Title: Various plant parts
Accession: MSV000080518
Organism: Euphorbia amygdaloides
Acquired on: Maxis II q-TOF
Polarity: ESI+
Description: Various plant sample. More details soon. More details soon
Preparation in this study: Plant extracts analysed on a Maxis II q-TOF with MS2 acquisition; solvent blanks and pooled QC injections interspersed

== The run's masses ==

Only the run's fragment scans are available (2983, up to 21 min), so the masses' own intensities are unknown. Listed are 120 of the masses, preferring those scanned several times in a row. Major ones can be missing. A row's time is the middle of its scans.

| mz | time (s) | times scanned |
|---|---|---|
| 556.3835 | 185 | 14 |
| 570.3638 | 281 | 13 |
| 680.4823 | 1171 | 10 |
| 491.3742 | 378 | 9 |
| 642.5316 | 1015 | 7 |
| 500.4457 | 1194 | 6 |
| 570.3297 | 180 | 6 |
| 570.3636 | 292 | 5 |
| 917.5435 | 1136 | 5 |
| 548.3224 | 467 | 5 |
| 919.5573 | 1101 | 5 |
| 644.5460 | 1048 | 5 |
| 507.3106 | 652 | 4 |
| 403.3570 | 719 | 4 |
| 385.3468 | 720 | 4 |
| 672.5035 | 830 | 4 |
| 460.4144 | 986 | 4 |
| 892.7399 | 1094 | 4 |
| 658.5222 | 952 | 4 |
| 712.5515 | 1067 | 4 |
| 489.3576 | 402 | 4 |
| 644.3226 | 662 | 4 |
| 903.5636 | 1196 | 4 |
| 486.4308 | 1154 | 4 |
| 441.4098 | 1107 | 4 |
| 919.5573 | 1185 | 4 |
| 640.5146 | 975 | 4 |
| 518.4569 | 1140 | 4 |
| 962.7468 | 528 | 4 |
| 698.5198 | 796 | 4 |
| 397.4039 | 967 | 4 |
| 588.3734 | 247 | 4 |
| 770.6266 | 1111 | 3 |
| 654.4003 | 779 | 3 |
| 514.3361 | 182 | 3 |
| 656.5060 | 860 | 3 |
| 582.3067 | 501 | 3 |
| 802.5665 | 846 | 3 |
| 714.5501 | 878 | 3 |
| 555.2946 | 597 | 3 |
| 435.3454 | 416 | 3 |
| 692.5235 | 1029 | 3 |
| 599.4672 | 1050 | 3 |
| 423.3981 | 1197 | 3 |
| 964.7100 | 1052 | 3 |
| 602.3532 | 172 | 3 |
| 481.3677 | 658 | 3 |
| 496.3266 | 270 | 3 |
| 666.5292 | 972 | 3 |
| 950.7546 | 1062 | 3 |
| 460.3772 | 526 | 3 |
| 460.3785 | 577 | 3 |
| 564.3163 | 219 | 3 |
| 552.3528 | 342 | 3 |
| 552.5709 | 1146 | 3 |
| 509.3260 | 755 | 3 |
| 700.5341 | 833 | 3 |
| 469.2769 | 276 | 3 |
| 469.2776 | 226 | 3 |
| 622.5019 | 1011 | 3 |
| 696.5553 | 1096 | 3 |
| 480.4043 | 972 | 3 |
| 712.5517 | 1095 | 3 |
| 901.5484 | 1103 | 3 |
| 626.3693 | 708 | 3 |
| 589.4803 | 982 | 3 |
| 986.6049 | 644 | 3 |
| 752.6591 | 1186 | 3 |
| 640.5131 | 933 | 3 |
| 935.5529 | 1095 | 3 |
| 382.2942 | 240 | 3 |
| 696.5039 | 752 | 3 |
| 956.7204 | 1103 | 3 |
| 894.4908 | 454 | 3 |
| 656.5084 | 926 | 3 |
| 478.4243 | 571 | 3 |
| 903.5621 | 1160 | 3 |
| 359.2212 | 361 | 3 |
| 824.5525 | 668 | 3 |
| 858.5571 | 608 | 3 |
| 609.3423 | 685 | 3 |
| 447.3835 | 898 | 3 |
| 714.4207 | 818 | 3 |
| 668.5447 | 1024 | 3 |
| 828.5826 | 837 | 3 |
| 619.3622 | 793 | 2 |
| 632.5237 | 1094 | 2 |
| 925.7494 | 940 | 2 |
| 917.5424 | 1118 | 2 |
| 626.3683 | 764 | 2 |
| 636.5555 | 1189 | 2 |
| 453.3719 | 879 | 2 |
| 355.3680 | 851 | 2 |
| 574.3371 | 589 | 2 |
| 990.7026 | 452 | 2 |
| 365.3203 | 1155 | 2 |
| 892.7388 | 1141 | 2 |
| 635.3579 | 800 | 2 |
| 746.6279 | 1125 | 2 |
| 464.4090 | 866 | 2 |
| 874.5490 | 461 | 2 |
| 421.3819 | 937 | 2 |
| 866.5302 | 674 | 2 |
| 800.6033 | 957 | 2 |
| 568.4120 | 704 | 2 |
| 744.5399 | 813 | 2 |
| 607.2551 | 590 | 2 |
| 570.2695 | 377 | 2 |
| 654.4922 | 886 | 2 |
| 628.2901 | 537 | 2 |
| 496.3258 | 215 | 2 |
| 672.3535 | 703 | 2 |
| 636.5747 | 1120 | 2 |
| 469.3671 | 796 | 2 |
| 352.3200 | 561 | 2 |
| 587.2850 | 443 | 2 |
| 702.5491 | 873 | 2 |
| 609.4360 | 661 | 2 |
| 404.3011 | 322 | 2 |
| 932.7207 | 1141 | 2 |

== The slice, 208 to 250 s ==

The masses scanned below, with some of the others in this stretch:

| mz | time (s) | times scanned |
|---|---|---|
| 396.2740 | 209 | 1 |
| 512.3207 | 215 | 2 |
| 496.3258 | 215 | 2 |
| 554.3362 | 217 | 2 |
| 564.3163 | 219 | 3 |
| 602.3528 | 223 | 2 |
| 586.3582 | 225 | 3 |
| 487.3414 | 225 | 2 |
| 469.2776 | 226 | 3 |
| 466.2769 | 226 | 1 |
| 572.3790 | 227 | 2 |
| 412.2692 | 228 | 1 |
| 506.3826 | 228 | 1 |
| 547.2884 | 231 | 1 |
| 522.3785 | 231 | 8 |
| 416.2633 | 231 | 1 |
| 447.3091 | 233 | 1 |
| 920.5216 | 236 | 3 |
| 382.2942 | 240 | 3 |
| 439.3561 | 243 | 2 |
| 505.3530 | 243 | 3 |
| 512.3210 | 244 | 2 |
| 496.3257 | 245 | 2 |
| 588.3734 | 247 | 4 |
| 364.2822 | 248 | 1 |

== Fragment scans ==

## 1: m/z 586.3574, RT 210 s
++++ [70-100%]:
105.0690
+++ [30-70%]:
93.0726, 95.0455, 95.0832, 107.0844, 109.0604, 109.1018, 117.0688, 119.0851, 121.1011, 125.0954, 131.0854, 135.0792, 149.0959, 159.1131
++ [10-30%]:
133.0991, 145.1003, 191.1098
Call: Best ion formula, uncertain: C30H52NO10+.

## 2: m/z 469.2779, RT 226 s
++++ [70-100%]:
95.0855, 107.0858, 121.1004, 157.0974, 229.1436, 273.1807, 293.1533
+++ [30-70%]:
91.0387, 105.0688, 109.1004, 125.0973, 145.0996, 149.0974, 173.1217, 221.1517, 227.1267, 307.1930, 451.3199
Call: Best ion formula, uncertain: C25H41O8+.

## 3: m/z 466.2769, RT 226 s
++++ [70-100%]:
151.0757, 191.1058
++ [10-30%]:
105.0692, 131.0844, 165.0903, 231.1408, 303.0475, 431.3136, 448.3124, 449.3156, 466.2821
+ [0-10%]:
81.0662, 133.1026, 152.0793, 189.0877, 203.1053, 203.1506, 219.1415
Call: Small ions: 131.0844 C10H11+, 105.0692 C8H9+.

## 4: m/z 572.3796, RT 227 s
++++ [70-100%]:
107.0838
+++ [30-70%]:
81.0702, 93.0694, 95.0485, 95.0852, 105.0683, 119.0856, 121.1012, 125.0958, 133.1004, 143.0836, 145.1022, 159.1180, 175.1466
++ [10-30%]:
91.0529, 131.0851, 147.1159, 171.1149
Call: Ion C30H54NO9+, likely [M+NH4]+ of C30H50O9; structure open.
Peak formulas, by exact mass:
- 175.1466 = C13H19+
- 171.1149 = C13H15+
- 147.1159 = C11H15+
- 131.0851 = C10H11+
- 125.0958 = C8H13O+
- 119.0856 = C9H11+
- 105.0683 = C8H9+
- 95.0852 = C7H11+
- 95.0485 = C6H7O+
- 93.0694 = C7H9+
- 91.0529 = C7H7+
- 81.0702 = C6H9+

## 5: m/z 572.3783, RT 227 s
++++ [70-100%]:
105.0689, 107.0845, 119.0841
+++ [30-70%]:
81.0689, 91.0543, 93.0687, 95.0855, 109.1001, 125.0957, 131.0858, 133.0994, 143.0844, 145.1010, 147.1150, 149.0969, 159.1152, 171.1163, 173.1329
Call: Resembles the [M+NH4]+ spectrum of a known compound (C=C1C(OC2OC(CO)C(O)C(O)C2O)CC2C(C)(C)C(O)CCC2(C)C1CCC(C)=CCO, m/z 502.3374); the precursor differs by +C4H6O. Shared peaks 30, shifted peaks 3. So [M+NH4]+ of C30H50O9. Treat the relationship as a lead only.
Peak formulas, by exact mass:
- 171.1163 = C13H15+
- 159.1152 = C12H15+
- 145.1010 = C11H13+
- 143.0844 = C11H11+
- 125.0957 = C8H13O+
- 119.0841 = C9H11+
- 109.1001 = C8H13+
- 107.0845 = C8H11+
- 105.0689 = C8H9+
- 95.0855 = C7H11+
- 93.0687 = C7H9+
- 91.0543 = C7H7+
- 81.0689 = C6H9+

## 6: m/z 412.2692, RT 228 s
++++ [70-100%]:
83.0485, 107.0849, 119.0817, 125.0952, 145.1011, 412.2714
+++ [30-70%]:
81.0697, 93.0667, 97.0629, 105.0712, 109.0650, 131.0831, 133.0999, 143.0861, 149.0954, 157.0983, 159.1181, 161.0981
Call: Small ions: 149.0954 C10H13O+, 145.1011 C11H13+, 125.0952 C8H13O+, 109.0650 C7H9O+, 107.0849 C8H11+, 81.0697 C6H9+.

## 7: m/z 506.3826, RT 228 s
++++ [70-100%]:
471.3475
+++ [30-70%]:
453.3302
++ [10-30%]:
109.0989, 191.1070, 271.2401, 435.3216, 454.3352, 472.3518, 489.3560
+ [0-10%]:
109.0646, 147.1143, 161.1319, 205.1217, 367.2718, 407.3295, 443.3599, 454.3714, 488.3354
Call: Best ion formula, uncertain: C30H52NO5+.

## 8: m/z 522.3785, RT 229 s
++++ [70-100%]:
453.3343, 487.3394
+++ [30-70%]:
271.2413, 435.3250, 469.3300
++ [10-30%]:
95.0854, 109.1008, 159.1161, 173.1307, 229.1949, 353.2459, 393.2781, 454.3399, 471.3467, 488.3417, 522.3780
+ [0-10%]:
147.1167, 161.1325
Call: Ion C30H52NO6+, likely [M+NH4]+ of C30H48O6; structure open.
Peak formulas, by exact mass:
- 522.3780 = precursor
- 487.3394 = C30H47O5+ (H2O + NH3 lost)
- 469.3300 = C30H45O4+ (2 H2O + NH3 lost)
- 393.2781 = C27H37O2+
- 271.2413 = C20H31+
- 229.1949 = C17H25+
- 173.1307 = C13H17+
- 159.1161 = C12H15+
- 147.1167 = C11H15+
- 109.1008 = C8H13+
- 95.0854 = C7H11+

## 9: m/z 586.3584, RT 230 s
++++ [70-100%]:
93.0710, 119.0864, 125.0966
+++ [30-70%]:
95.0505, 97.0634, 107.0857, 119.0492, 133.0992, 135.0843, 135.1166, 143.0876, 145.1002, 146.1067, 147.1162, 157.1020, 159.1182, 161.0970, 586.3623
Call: Small ions: 147.1162 C11H15+, 145.1002 C11H13+, 135.1166 C10H15+, 107.0857 C8H11+.

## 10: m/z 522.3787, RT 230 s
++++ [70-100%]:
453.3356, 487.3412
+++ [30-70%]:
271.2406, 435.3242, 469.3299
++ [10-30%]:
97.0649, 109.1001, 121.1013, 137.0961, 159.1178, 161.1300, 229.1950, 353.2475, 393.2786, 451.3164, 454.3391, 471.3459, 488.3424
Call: Ion C30H52NO6+, likely [M+NH4]+ of C30H48O6; structure open.

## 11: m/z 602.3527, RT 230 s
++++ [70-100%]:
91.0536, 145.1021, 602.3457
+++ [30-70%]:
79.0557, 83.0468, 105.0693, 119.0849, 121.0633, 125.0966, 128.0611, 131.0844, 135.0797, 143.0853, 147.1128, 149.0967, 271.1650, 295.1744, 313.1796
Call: Small ions: 143.0853 C11H11+, 135.0797 C9H11O+, 131.0844 C10H11+, 119.0849 C9H11+, 105.0693 C8H9+, 91.0536 C7H7+. Commonly read as 91.0536 (benzyl or tropylium), though other structures fit.

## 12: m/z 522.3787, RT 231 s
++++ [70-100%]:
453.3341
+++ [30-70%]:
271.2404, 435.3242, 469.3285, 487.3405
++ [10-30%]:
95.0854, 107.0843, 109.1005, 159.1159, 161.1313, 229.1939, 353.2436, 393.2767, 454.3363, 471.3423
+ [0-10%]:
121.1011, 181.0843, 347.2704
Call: Ion C30H52NO6+, likely [M+NH4]+ of C30H48O6; structure open.
Peak formulas, by exact mass:
- 487.3405 = C30H47O5+ (H2O + NH3 lost)
- 469.3285 = C30H45O4+ (2 H2O + NH3 lost)
- 393.2767 = C27H37O2+
- 271.2404 = C20H31+
- 229.1939 = C17H25+
- 181.0843 = C10H13O3+
- 159.1159 = C12H15+
- 109.1005 = C8H13+
- 107.0843 = C8H11+
- 95.0854 = C7H11+

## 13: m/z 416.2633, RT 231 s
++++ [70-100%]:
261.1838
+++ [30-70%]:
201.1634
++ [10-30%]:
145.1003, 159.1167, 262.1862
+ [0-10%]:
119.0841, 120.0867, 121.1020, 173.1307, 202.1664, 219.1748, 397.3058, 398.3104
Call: Ion C21H38NO7+, likely [M+NH4]+ of C21H34O7; structure open.

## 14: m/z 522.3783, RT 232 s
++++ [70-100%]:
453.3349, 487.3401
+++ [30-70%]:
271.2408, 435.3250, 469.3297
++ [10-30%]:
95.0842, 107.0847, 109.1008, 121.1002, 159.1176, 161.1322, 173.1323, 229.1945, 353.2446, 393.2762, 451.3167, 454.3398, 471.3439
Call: Ion C30H52NO6+, likely [M+NH4]+ of C30H48O6; structure open.
Peak formulas, by exact mass:
- 487.3401 = C30H47O5+ (H2O + NH3 lost)
- 469.3297 = C30H45O4+ (2 H2O + NH3 lost)
- 451.3167 = C30H43O3+
- 393.2762 = C27H37O2+
- 271.2408 = C20H31+
- 229.1945 = C17H25+
- 173.1323 = C13H17+
- 109.1008 = C8H13+
- 107.0847 = C8H11+
- 95.0842 = C7H11+

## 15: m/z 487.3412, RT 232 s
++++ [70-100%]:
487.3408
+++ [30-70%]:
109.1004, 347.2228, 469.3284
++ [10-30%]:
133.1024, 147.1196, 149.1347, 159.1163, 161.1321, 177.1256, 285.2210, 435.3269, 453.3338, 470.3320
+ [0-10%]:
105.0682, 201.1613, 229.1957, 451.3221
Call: Ion formula C30H47O5+; adduct and structure open. A better scan would help confirm this.

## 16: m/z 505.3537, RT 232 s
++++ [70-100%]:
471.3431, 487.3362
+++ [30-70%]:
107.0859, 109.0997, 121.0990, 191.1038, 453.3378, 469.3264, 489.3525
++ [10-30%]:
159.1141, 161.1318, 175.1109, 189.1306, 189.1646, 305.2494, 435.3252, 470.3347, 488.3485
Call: Best ion formula, uncertain: C30H49O6+. A better scan would help confirm this.

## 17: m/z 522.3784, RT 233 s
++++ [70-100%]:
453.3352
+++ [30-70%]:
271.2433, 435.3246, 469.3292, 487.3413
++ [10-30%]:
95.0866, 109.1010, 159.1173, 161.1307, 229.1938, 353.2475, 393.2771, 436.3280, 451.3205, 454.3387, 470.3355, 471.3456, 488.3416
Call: Ion C30H52NO6+, likely [M+NH4]+ of C30H48O6; structure open.

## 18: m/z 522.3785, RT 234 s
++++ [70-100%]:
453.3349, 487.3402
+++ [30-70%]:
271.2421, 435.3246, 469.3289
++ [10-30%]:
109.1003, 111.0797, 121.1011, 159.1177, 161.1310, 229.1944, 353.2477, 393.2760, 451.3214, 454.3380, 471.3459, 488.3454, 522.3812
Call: Ion C30H52NO6+, likely [M+NH4]+ of C30H48O6; structure open.

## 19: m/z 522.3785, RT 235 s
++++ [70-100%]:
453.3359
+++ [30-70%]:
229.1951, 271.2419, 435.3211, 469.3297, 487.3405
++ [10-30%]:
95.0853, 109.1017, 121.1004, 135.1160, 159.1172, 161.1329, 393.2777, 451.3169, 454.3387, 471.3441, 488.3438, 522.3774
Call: Ion C30H52NO6+, likely [M+NH4]+ of C30H48O6; structure open.

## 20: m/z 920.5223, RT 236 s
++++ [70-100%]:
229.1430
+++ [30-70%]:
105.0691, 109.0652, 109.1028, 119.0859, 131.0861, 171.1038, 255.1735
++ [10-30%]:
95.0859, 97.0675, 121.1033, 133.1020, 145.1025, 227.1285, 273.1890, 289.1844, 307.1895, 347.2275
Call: Small ions: 105.0691 C8H9+.

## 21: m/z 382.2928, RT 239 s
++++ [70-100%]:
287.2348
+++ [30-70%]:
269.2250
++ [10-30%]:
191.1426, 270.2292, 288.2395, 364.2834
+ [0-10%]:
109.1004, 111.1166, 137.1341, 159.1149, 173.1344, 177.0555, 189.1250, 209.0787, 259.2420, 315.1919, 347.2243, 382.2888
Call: Ion C22H40NO4+, likely [M+NH4]+ of C22H36O4; structure open.
Peak formulas, by exact mass:
- 382.2888 = precursor
- 364.2834 = C22H38NO3+ (H2O lost)
- 287.2348 = C20H31O+
- 269.2250 = C20H29+
- 191.1426 = C13H19O+
- 159.1149 = C12H15+
- 109.1004 = C8H13+

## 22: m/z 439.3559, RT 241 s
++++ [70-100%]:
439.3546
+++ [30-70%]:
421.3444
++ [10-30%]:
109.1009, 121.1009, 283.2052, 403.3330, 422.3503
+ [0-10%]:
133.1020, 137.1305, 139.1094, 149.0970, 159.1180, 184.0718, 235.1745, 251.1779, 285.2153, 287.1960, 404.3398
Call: Ion formula C30H47O2+; adduct and structure open.
Peak formulas, by exact mass:
- 439.3546 = precursor
- 421.3444 = C30H45O+ (H2O lost)
- 404.3398 = C30H44+•
- 403.3330 = C30H43+ (2 H2O lost)
- 283.2052 = C20H27O+
- 251.1779 = C19H23+
- 109.1009 = C8H13+

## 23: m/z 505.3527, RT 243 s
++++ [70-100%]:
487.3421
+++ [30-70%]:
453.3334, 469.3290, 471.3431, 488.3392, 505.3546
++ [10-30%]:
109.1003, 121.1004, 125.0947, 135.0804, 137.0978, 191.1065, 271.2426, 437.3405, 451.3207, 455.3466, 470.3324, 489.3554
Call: Best ion formula, uncertain: C30H49O6+.

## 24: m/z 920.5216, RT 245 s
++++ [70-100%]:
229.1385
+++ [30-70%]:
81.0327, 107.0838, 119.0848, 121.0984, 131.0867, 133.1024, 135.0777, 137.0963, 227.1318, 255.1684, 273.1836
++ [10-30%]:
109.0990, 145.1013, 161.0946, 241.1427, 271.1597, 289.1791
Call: Small ions: 119.0848 C9H11+.

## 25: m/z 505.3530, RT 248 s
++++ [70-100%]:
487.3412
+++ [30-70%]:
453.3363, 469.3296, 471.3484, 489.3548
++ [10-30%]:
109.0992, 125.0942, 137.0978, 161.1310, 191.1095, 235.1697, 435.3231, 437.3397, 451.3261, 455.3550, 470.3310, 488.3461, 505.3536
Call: Best ion formula, uncertain: C30H49O6+.

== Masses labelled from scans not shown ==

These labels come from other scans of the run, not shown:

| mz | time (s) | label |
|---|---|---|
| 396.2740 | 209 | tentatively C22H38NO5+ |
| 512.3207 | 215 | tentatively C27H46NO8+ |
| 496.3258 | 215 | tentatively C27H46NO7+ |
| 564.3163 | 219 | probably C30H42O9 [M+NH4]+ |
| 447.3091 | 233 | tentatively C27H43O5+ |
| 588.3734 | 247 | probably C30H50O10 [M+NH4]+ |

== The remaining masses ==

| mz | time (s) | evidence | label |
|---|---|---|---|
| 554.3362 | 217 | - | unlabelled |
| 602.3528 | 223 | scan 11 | unlabelled |
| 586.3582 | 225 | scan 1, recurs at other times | tentatively C30H52NO10+ (perhaps background, or a peak's tail) |
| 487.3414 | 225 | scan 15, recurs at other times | probably C30H47O5+ (perhaps background, or a peak's tail) |
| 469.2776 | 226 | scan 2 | tentatively C25H41O8+ |
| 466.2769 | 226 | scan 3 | unlabelled |
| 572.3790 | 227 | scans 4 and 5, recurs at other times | probably C30H50O9 [M+NH4]+ (perhaps background, or a peak's tail) |
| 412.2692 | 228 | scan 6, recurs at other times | unlabelled (perhaps background, or a peak's tail) |
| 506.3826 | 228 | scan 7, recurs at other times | tentatively C30H52NO5+ (perhaps background, or a peak's tail) |
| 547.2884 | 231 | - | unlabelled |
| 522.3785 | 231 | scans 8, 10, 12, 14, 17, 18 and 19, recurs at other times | probably C30H48O6 [M+NH4]+ (perhaps background, or a peak's tail) |
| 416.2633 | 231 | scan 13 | probably C21H34O7 [M+NH4]+ |
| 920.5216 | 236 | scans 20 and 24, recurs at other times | unlabelled (perhaps background, or a peak's tail) |
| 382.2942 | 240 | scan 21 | probably C22H36O4 [M+NH4]+ |
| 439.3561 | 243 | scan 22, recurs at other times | C30H47O2+ (perhaps background, or a peak's tail) |
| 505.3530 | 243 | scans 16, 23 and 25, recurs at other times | tentatively C30H49O6+ (perhaps background, or a peak's tail) |
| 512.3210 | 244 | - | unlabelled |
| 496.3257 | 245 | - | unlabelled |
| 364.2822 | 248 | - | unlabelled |